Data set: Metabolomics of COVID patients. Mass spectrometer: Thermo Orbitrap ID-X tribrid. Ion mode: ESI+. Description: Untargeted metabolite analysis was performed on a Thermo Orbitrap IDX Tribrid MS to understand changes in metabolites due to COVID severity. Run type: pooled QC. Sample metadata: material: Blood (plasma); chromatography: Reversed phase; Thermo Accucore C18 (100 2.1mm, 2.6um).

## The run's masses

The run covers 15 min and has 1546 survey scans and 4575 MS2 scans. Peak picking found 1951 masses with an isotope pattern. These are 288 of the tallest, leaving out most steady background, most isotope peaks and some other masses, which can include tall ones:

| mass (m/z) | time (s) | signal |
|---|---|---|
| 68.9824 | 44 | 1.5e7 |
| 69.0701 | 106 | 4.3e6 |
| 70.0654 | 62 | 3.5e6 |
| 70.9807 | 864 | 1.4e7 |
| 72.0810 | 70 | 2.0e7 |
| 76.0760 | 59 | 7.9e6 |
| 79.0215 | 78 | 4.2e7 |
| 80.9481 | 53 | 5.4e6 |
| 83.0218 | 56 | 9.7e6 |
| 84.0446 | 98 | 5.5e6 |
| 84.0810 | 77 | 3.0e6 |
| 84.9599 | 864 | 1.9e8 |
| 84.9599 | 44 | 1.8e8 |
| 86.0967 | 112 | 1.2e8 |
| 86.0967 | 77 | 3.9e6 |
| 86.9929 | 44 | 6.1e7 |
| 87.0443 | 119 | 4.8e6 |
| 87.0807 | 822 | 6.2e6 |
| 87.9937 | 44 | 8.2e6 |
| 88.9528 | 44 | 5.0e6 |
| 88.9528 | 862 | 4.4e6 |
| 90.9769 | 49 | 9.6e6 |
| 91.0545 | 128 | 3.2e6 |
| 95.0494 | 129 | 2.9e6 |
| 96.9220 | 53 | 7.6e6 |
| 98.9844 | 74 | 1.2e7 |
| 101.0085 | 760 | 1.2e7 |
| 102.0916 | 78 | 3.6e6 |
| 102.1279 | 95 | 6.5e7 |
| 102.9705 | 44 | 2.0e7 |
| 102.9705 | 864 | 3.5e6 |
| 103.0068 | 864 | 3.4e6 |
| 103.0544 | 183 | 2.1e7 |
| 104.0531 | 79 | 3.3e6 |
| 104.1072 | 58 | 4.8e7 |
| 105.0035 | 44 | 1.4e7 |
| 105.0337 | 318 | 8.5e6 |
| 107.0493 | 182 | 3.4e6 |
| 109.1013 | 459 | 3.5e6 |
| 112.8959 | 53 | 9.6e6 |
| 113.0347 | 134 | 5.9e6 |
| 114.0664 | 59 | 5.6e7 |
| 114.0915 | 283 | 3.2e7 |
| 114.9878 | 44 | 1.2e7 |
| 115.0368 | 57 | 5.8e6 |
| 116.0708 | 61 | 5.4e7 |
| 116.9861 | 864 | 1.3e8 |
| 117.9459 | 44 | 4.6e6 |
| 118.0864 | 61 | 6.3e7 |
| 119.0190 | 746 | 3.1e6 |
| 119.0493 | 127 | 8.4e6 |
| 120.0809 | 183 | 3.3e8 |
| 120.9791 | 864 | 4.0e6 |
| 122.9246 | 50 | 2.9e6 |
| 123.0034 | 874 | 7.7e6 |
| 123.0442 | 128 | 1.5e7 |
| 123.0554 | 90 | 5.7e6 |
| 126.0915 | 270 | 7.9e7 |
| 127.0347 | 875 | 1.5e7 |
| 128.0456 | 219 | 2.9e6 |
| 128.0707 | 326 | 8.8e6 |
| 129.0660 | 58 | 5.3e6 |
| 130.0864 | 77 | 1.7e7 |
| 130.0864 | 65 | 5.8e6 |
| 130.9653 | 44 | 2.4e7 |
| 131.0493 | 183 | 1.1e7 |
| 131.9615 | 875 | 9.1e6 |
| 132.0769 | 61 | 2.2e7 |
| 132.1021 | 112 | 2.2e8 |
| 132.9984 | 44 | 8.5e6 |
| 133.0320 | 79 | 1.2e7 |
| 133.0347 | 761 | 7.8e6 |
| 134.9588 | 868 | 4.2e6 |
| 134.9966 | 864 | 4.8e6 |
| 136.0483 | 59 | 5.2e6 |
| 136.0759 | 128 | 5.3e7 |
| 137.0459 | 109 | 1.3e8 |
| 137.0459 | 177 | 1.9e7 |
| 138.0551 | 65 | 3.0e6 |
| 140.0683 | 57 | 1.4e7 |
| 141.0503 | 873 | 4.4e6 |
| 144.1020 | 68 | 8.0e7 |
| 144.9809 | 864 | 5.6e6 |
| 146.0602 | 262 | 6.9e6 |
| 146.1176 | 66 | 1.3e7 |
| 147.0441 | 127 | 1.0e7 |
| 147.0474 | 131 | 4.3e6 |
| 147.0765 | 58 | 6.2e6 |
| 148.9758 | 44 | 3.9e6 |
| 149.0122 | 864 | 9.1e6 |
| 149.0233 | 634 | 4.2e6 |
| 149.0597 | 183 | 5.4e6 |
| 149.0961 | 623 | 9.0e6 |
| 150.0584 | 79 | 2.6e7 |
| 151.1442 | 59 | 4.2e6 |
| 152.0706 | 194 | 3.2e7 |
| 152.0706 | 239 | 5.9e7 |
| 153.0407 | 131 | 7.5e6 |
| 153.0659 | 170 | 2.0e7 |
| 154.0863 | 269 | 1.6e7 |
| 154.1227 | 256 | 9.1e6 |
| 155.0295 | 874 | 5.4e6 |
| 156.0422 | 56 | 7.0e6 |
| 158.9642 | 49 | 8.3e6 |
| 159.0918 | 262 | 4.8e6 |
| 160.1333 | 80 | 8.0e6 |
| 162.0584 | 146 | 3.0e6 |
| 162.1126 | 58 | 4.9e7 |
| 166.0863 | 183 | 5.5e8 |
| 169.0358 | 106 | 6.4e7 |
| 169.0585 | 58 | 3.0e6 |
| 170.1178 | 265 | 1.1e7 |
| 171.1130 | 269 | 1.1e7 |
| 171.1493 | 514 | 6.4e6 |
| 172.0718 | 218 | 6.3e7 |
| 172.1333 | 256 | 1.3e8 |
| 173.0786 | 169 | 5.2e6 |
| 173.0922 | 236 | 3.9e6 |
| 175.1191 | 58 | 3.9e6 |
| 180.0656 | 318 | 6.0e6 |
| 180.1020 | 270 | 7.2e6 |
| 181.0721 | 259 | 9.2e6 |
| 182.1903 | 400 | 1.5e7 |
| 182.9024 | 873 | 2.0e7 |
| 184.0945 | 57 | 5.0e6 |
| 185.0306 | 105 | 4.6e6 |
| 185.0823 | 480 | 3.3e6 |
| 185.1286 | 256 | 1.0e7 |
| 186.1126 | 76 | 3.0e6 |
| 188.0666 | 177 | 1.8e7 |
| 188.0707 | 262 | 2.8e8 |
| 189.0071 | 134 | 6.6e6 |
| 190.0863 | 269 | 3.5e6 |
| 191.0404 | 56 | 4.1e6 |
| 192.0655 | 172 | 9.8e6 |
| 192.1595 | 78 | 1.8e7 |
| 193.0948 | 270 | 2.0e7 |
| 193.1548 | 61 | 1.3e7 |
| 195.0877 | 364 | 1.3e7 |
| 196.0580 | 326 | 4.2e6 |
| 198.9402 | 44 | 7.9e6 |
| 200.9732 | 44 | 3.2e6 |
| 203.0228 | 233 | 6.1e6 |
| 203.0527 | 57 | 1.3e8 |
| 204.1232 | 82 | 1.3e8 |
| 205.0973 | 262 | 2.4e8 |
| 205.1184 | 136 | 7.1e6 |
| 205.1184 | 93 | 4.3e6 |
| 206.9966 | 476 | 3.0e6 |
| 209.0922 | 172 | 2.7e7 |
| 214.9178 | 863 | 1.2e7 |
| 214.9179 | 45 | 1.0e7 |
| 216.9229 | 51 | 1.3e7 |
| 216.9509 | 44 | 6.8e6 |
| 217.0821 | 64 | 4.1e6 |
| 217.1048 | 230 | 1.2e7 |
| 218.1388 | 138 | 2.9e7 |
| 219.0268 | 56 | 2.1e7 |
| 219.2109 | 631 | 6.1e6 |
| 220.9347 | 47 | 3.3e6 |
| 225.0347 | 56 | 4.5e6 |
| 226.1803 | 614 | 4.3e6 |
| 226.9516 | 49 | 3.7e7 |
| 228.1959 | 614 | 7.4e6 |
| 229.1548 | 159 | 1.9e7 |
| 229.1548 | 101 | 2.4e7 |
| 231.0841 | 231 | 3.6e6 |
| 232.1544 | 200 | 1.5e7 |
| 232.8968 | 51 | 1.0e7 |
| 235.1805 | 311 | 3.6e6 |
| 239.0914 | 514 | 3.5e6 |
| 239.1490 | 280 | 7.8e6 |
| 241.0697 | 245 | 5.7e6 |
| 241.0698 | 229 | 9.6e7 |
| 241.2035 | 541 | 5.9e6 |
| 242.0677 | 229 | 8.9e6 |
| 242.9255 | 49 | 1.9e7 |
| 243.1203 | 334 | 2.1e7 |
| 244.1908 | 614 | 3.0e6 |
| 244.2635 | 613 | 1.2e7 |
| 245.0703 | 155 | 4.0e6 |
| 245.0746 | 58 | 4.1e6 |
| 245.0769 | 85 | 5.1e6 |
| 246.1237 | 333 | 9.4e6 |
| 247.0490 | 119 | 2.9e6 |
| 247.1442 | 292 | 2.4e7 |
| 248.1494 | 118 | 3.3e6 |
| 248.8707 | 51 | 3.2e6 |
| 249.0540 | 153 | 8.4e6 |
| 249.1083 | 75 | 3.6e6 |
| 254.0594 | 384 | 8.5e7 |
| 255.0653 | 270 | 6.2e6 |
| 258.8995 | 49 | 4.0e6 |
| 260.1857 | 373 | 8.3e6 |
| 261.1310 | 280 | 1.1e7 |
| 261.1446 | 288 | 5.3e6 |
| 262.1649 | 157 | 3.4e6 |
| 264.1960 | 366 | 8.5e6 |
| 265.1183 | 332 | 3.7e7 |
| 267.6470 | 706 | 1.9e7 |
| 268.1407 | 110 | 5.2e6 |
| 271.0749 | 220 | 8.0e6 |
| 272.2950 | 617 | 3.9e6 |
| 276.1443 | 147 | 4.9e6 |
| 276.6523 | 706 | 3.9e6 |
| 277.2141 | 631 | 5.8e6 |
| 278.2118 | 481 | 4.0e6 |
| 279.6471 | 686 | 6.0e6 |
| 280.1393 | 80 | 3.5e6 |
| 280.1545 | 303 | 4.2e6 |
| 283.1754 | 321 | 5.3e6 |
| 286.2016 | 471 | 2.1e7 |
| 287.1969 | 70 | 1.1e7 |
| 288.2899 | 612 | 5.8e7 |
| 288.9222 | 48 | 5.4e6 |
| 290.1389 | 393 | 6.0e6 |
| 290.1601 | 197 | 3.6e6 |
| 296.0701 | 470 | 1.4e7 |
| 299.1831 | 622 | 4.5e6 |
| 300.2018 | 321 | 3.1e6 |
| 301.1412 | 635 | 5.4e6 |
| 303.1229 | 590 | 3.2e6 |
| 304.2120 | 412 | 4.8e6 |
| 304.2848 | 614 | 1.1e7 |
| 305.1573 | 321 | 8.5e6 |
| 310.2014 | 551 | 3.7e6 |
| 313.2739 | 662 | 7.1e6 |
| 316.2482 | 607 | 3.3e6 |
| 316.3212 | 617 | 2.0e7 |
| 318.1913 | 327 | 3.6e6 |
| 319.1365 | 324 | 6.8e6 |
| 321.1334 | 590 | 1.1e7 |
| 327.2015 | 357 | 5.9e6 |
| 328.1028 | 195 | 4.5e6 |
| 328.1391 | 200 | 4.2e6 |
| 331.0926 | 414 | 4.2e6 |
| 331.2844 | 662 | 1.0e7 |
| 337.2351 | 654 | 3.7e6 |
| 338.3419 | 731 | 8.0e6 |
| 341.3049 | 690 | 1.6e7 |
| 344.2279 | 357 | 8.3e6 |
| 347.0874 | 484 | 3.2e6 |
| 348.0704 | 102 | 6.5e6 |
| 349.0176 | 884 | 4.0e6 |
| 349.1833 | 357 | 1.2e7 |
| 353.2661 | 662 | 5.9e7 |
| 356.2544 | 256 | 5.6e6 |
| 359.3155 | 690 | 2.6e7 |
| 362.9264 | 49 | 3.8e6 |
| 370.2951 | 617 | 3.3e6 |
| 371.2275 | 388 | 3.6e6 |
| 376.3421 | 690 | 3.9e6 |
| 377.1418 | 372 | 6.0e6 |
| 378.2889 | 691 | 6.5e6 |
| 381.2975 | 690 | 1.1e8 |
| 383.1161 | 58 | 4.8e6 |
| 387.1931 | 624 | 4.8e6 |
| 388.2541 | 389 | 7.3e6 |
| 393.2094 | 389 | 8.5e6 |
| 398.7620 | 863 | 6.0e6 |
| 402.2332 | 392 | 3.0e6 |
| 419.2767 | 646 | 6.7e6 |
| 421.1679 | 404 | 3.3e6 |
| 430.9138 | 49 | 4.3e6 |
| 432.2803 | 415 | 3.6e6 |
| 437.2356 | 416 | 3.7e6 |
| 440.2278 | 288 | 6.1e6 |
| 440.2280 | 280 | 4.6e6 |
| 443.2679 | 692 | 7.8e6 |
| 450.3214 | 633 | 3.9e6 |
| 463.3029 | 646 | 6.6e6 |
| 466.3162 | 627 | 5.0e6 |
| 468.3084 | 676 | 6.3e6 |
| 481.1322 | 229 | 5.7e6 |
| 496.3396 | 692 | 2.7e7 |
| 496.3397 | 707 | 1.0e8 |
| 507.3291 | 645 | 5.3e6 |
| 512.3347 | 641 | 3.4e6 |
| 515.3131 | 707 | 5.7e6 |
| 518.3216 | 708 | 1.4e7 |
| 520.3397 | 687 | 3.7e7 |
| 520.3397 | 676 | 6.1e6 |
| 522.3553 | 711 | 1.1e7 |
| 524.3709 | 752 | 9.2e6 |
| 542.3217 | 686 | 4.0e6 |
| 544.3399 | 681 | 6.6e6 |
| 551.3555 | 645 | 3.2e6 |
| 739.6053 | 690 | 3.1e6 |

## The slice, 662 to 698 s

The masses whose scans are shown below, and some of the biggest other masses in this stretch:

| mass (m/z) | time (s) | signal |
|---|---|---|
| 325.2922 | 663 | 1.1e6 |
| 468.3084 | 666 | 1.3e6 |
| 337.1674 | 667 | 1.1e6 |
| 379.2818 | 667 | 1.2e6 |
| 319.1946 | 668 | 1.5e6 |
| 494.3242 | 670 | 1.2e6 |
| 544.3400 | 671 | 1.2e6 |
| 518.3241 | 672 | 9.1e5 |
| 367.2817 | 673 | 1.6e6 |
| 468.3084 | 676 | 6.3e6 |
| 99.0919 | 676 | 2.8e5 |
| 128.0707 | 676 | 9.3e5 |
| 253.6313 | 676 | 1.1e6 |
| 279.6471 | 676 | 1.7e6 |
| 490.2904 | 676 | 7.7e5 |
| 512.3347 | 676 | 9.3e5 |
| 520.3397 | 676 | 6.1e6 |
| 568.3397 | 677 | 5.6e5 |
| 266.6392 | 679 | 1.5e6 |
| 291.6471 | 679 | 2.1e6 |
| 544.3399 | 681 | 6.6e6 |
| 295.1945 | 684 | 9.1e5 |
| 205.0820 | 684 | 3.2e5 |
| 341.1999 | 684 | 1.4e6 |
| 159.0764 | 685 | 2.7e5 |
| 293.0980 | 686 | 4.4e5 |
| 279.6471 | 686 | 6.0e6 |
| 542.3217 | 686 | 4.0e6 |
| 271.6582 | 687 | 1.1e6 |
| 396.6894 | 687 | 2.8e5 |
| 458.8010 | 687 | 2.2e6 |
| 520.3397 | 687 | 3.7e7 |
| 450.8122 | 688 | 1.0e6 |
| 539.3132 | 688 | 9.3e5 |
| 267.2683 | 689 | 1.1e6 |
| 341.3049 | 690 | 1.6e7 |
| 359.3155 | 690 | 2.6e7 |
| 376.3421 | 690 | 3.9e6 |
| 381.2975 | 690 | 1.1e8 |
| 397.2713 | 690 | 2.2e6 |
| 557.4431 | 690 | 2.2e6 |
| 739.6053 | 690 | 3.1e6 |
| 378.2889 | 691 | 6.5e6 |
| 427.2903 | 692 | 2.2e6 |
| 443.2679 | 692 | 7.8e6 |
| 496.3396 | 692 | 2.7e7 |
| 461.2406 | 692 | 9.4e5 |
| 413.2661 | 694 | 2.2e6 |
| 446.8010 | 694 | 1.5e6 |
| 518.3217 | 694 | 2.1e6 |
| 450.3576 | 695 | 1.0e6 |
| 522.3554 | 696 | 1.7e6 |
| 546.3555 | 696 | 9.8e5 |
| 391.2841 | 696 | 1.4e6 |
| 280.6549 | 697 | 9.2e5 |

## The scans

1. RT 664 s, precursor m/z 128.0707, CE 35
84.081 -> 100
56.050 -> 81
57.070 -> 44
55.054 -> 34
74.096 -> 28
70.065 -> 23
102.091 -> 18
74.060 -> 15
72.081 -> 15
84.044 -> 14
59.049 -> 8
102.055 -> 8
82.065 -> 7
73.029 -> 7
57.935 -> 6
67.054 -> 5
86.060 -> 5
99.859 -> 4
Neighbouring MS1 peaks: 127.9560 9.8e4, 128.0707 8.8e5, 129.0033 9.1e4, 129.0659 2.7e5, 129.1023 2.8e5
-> Peaks explained: 84.081 C5H10N+, 57.070 C4H9+, 56.050 C3H6N+, 55.054 C4H7+. Ion formula C6H10NO2+; adduct and structure open. Estimated probability 1.00.

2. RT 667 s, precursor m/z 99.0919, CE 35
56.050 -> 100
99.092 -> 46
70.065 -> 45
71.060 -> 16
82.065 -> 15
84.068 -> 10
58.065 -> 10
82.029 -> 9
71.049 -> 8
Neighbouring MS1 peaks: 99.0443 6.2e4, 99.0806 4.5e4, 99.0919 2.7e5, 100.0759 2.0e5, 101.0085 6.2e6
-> Assigned ions: 71.060 C3H7N2+, 70.065 C4H8N+, 56.050 C3H6N+. Ion formula C5H11N2+; adduct and structure open. Estimated probability 1.00.

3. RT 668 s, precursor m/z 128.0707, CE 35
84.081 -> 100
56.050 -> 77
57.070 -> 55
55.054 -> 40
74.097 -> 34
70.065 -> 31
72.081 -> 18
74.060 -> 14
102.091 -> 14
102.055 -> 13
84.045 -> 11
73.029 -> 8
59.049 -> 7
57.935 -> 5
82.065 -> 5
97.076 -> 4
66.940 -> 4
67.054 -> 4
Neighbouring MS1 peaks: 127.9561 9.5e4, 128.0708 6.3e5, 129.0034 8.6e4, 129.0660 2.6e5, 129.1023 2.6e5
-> Fragments: 84.081 C5H10N+, 57.070 C4H9+, 56.050 C3H6N+, 55.054 C4H7+. Ion formula C6H10NO2+; adduct and structure open. Estimated probability 1.00.

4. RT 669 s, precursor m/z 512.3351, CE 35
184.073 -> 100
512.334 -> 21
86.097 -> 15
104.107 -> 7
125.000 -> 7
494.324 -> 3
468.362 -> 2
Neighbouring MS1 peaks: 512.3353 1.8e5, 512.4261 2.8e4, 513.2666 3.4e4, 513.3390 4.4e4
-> Ion formula C24H51NO8P+; adduct and structure open. Estimated probability 0.98. Class: Glycerophospholipids.

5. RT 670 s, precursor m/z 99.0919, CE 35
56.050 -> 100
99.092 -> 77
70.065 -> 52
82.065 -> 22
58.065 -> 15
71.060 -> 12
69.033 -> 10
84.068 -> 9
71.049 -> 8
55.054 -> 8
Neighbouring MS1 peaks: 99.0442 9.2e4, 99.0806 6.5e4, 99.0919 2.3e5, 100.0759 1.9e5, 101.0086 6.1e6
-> Assigned ions: 82.065 C5H8N+, 70.065 C4H8N+, 58.065 C3H8N+, 56.050 C3H6N+. Ion formula C5H11N2+; adduct and structure open. Estimated probability 1.00.

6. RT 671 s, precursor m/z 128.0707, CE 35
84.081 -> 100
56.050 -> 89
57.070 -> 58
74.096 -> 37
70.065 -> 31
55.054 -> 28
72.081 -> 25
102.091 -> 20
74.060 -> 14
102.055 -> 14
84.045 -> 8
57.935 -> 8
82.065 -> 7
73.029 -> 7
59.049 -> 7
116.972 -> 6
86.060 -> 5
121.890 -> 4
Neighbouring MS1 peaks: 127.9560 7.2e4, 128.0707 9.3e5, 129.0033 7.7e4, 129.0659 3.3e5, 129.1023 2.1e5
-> Assigned product ions: 84.081 C5H10N+, 56.050 C3H6N+. Ion formula C6H10NO2+; adduct and structure open. Estimated probability 1.00.

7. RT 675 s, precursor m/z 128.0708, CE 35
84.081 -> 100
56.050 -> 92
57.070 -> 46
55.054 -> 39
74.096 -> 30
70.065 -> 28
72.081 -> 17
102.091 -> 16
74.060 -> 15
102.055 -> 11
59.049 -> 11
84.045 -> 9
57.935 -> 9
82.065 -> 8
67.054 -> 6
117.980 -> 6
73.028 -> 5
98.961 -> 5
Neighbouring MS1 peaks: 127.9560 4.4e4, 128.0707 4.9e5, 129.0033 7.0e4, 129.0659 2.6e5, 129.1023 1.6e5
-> Assigned product ions: 84.081 C5H10N+, 72.081 C4H10N+, 70.065 C4H8N+, 57.070 C4H9+, 56.050 C3H6N+, 55.054 C4H7+. Ion formula C6H10NO2+; adduct and structure open. Estimated probability 1.00.

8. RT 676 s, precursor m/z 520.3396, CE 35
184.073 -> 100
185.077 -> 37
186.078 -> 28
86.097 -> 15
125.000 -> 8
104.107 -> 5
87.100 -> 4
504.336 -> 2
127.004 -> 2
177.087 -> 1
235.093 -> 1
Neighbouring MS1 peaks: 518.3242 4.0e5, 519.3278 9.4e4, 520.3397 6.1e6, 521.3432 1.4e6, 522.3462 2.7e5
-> Assigned product ions: 184.073 C5H15NO4P+, 125.000 C2H6O4P+, 104.107 C5H14NO+, 86.097 C5H12N+. [M+H]+ of LPC 18:2, C26H50NO7P (rule-based lipid annotation). The chain is known only by its carbons and double bonds.

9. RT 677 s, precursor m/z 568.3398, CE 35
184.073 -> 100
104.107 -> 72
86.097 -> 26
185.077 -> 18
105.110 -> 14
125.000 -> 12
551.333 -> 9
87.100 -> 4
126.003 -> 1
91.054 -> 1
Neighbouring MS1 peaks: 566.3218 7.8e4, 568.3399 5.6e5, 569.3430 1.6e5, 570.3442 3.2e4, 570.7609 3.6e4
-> Fragments: 184.073 C5H15NO4P+, 104.107 C5H14NO+, 86.097 C5H12N+. lysophosphatidylcholine; LPC 22:6; C30H50NO7P; [M+H]+.

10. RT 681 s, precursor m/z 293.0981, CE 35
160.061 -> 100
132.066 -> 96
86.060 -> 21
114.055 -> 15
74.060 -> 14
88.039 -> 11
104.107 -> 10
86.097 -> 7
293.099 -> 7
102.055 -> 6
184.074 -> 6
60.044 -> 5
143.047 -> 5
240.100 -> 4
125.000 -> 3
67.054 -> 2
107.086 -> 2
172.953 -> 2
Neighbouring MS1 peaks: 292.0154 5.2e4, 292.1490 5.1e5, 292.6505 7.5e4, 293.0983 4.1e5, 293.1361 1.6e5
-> Peaks explained: 160.061 C6H10NO4+, 132.066 C5H10NO3+, 114.055 C5H8NO2+, 88.039 C3H6NO2+, 86.060 C4H8NO+, 74.060 C3H8NO+. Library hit: EDTA; C10H16N2O8; [M+H]+; C(=O)(O)CN(CCN(CC(=O)O)CC(=O)O)CC(=O)O.

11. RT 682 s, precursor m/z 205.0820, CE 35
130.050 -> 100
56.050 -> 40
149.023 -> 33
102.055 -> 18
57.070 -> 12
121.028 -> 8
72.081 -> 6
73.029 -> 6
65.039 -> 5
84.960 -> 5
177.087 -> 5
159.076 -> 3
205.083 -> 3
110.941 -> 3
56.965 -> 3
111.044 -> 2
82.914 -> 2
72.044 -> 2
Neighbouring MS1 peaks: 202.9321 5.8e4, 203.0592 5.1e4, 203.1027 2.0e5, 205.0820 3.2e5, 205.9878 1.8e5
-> Ion C7H13N2O5+, likely [M+H]+ of C7H12N2O5; structure open. Estimated probability 0.92.
Candidates for C7H12N2O5 [M+H]+, with the chance of each:
- O=CN(CCNCC(=O)O)CC(=O)O (in silico) 0.18
- glycyl-glutamate, NCC(=O)NC(CCC(=O)O)C(=O)O 0.04
- not listed 0.78

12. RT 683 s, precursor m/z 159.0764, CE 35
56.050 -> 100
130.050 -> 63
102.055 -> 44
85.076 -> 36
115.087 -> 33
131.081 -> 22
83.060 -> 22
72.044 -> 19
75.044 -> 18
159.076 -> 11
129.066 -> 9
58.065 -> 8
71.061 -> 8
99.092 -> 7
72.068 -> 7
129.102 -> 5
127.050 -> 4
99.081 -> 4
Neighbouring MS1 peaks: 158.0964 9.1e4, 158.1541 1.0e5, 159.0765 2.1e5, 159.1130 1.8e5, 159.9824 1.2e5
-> Fragments: 130.050 C5H8NO3+, 102.055 C4H8NO2+, 85.076 C4H9N2+, 56.050 C3H6N+. Ion formula C6H11N2O3+; adduct and structure open. Estimated probability 0.99.

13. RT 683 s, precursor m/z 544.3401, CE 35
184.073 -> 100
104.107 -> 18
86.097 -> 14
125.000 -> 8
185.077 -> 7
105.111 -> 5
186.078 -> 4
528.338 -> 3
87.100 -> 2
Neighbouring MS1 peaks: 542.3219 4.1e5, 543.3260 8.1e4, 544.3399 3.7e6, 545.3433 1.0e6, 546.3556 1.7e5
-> Peaks explained: 184.073 C5H15NO4P+, 104.107 C5H14NO+, 86.097 C5H12N+. Fragments are those of a lysophosphatidylcholine. Mass fits LPC 20:4, C28H50NO7P, as [M+H]+.

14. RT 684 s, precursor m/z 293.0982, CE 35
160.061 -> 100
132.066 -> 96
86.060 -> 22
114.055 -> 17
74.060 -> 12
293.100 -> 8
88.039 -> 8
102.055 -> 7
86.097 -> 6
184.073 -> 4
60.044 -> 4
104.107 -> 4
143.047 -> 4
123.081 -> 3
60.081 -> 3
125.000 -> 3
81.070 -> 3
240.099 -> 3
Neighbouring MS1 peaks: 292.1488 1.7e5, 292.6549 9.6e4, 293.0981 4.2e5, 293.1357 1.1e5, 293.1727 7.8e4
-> Fragments: 160.061 C6H10NO4+, 132.066 C5H10NO3+, 114.055 C5H8NO2+, 86.060 C4H8NO+. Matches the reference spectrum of EDTA. Formula C10H16N2O8, ion [M+H]+, structure O=C(O)CN(CCN(CC(=O)O)CC(=O)O)CC(=O)O. Class: Organic acids and derivatives > Carboxylic acids and derivatives.

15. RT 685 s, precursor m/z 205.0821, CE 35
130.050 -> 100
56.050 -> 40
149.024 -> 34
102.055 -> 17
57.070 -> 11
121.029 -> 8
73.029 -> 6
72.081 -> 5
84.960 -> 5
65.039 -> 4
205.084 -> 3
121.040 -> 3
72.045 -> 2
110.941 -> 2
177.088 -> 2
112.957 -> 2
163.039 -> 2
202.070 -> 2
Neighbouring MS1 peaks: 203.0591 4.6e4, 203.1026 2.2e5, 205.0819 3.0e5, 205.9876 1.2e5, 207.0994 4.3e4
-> Peaks explained: 130.050 C5H8NO3+, 102.055 C4H8NO2+, 56.050 C3H6N+. Ion C7H13N2O5+, likely [M+H]+ of C7H12N2O5; structure open. Estimated probability 0.92.
Candidates for C7H12N2O5 [M+H]+, with the chance of each:
- O=CN(CCNCC(=O)O)CC(=O)O (in silico) 0.18
- glycyl-glutamate, NCC(=O)NC(CCC(=O)O)C(=O)O 0.04
- not listed 0.78

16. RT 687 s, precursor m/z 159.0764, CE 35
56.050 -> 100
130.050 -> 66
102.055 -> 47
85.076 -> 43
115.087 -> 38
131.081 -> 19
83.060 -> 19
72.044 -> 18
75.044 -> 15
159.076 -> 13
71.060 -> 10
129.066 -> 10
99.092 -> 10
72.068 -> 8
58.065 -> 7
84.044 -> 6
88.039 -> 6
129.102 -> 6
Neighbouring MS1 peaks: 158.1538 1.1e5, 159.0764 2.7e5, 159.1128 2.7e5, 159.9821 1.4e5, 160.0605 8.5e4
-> Peaks explained: 130.050 C5H8NO3+, 102.055 C4H8NO2+, 85.076 C4H9N2+, 56.050 C3H6N+. Ion formula C6H11N2O3+; adduct and structure open. Estimated probability 0.99.

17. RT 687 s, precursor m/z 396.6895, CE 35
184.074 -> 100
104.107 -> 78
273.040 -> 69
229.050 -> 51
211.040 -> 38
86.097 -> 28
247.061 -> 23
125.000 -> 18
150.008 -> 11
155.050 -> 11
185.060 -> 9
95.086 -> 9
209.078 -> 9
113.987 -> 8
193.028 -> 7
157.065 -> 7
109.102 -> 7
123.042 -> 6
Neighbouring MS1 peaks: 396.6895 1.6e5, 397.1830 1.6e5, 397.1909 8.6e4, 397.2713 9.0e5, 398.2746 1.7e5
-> Low-mass fragments fit 109.102 C8H13+, 104.107 C5H14NO+, 95.086 C7H11+, 86.097 C5H12N+. No formula scored well. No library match. The spectrum may be mixed.

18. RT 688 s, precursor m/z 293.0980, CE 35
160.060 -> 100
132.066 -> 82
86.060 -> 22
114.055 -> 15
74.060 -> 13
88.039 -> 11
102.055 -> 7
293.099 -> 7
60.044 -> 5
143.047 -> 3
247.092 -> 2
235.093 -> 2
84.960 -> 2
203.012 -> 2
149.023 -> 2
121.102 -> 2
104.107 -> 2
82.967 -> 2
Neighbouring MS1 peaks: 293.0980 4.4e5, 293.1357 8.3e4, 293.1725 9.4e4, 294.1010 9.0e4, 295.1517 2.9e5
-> Fragment formulas: 160.060 C6H10NO4+, 132.066 C5H10NO3+. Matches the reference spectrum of EDTA. Formula C10H16N2O8, ion [M+H]+, structure O=C(O)CN(CCN(CC(=O)O)CC(=O)O)CC(=O)O. No standard was run, so an isomer is possible. (Organic acids and derivatives / Carboxylic acids and derivatives)

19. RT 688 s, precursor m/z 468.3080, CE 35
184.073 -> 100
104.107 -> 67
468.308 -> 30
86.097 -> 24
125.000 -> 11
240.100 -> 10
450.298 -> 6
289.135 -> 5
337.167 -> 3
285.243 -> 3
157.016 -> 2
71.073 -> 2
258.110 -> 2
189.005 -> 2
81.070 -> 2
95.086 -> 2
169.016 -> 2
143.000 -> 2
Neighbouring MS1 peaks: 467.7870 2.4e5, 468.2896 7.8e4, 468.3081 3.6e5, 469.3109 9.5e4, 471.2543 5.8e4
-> Assigned product ions: 450.298 C22H45NO6P+, 240.100 C8H19NO5P+, 184.073 C5H15NO4P+, 125.000 C2H6O4P+, 104.107 C5H14NO+, 86.097 C5H12N+. [M+H]+ of LPC 14:0, C22H46NO7P (rule-based lipid annotation).

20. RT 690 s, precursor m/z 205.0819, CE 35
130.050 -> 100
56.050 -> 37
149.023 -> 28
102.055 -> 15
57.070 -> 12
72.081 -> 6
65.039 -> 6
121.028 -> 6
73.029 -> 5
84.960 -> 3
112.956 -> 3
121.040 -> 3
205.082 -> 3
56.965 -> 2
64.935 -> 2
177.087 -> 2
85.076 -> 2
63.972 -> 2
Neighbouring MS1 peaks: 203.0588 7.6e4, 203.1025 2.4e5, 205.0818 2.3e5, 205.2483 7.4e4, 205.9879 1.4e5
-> Ion C7H13N2O5+, likely [M+H]+ of C7H12N2O5; structure open. Estimated probability 0.92. Class: Carboxylic acids and derivatives.
Candidates for C7H12N2O5 [M+H]+, with the chance of each:
- O=CN(CCNCC(=O)O)CC(=O)O (in silico) 0.18
- glycyl-glutamate, NCC(=O)NC(CCC(=O)O)C(=O)O 0.04
- not listed 0.78

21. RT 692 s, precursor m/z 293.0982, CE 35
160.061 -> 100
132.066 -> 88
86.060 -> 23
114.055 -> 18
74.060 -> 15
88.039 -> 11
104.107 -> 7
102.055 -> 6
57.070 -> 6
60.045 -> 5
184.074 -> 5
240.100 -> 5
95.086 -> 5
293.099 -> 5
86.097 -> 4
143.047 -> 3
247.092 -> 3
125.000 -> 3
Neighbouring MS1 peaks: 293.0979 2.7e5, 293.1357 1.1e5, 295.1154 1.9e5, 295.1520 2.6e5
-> Peaks explained: 160.061 C6H10NO4+, 132.066 C5H10NO3+. EDTA, C10H16N2O8, [M+H]+, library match (level 2). SMILES C(=O)(O)CN(CCN(CC(=O)O)CC(=O)O)CC(=O)O Isomers are not excluded. Belongs to Organic acids and derivatives > Carboxylic acids and derivatives.

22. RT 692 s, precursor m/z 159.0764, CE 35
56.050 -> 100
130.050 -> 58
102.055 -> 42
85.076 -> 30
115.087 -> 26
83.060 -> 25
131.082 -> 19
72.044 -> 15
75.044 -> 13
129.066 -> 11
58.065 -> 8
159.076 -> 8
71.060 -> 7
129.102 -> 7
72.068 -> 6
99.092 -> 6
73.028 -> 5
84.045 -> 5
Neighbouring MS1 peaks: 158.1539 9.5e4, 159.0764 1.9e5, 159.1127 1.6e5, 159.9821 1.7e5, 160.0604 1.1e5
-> Fragment formulas: 130.050 C5H8NO3+, 115.087 C5H11N2O+, 102.055 C4H8NO2+, 85.076 C4H9N2+, 83.060 C4H7N2+, 56.050 C3H6N+. Ion formula C6H11N2O3+; adduct and structure open. Estimated probability 0.99.

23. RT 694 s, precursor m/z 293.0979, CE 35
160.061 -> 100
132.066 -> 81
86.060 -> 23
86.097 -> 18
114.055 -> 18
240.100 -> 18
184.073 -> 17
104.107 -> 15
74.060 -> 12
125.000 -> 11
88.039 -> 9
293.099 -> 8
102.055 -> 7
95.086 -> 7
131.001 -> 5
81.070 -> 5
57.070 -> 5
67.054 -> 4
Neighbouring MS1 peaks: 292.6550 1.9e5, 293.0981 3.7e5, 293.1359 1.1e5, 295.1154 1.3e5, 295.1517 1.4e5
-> Peaks explained: 160.061 C6H10NO4+, 132.066 C5H10NO3+, 114.055 C5H8NO2+, 104.107 C5H14NO+, 86.097 C5H12N+, 86.060 C4H8NO+. [M+H]+ of C10H16N2O8; best candidate, uncertain: EDTA, O=C(O)CN(CCN(CC(=O)O)CC(=O)O)CC(=O)O. Estimated probability 0.69. Class: Carboxylic acids and derivatives.
Candidates for C10H16N2O8 [M+H]+, with the chance of each:
- EDTA, O=C(O)CN(CCN(CC(=O)O)CC(=O)O)CC(=O)O 0.69
- not listed 0.31

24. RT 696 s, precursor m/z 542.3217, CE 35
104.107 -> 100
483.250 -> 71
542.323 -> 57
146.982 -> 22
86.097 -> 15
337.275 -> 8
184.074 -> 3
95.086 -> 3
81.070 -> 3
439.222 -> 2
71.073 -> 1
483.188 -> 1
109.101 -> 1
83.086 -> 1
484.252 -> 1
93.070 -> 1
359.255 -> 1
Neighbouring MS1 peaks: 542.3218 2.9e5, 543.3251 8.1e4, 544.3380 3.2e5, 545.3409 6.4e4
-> Assigned ions: 483.250 C23H41NaO7P+, 146.982 C2H5NaO4P+, 104.107 C5H14NO+. Ion C26H50NNaO7P+, likely [M+Na]+ of C26H50NO7P; structure open. Estimated probability 0.99. Class: Glycerophospholipids.

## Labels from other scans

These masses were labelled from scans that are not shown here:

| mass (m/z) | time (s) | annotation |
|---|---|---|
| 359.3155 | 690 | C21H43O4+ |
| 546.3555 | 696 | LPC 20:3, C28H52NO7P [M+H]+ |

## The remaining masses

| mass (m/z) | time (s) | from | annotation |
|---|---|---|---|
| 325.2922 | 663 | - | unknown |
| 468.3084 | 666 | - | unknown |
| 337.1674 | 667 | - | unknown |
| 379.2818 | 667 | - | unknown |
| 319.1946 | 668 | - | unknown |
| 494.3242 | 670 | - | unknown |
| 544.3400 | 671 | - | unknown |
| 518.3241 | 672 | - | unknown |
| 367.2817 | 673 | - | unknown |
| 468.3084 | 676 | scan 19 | LPC 14:0, C22H46NO7P [M+H]+ |
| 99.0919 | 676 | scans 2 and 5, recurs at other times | C5H11N2+ (perhaps background, or a peak's tail) |
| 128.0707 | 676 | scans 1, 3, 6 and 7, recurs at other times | C6H10NO2+ (perhaps background, or a peak's tail) |
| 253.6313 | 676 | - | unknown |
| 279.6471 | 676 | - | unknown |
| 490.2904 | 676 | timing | probably [M+Na]+ of the molecule that gives 468.3084 (LPC 14:0) |
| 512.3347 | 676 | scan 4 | C24H51NO8P+ |
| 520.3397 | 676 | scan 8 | LPC 18:2, C26H50NO7P [M+H]+ |
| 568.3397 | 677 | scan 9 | LPC 22:6, C30H50NO7P [M+H]+ |
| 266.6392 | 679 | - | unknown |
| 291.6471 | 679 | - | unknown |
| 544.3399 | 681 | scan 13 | LPC 20:4, C28H50NO7P [M+H]+ |
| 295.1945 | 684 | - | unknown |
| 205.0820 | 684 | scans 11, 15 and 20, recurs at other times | probably C7H12N2O5 [M+H]+ (perhaps background, or a peak's tail) |
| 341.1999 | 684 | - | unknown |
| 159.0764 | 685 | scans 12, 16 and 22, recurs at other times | C6H11N2O3+ (perhaps background, or a peak's tail) |
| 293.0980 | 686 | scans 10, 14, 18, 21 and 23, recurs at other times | putatively EDTA, C10H16N2O8 [M+H]+, usually a lab contaminant (perhaps background, or a peak's tail) |
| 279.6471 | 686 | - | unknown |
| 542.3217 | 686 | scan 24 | probably C26H50NO7P [M+Na]+ |
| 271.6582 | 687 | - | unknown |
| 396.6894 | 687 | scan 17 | unknown |
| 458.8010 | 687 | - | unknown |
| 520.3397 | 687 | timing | probably [M+H]+ of the molecule that gives 542.3217 (C26H50NO7P) |
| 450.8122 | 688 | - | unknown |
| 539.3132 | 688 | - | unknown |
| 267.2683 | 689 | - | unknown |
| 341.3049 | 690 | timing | probably [M+H-H2O]+ of the molecule that gives 359.3155 (C21H42O4) |
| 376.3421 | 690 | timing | probably [M+NH4]+ of the molecule that gives 359.3155 (C21H42O4) |
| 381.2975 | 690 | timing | probably [M+Na]+ of the molecule that gives 359.3155 (C21H42O4) |
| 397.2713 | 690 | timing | probably [M+K]+ of the molecule that gives 359.3155 (C21H42O4) |
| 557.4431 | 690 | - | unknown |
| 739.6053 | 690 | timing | probably [2M+Na]+ of the molecule that gives 359.3155 (C21H42O4) |
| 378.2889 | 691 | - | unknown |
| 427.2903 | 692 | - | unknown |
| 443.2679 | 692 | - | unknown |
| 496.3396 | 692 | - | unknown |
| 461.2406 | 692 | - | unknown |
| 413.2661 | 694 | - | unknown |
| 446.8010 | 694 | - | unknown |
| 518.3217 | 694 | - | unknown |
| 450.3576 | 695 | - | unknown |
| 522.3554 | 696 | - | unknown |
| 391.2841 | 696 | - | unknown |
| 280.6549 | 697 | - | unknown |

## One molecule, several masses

- At 676 s, 2 masses probably come from one molecule, LPC 14:0 (C22H46NO7P): 468.3084 [M+H]+ and 490.2904 [M+Na]+.
- At 686 s, 2 masses probably come from one molecule, C26H50NO7P: 542.3217 [M+Na]+ and 520.3397 [M+H]+.
- At 690 s, 6 masses probably come from one molecule, C21H42O4: 359.3155 [M+H]+, 381.2975 [M+Na]+, 376.3421 [M+NH4]+, 397.2713 [M+K]+, 341.3049 [M+H-H2O]+ and 739.6053 [2M+Na]+.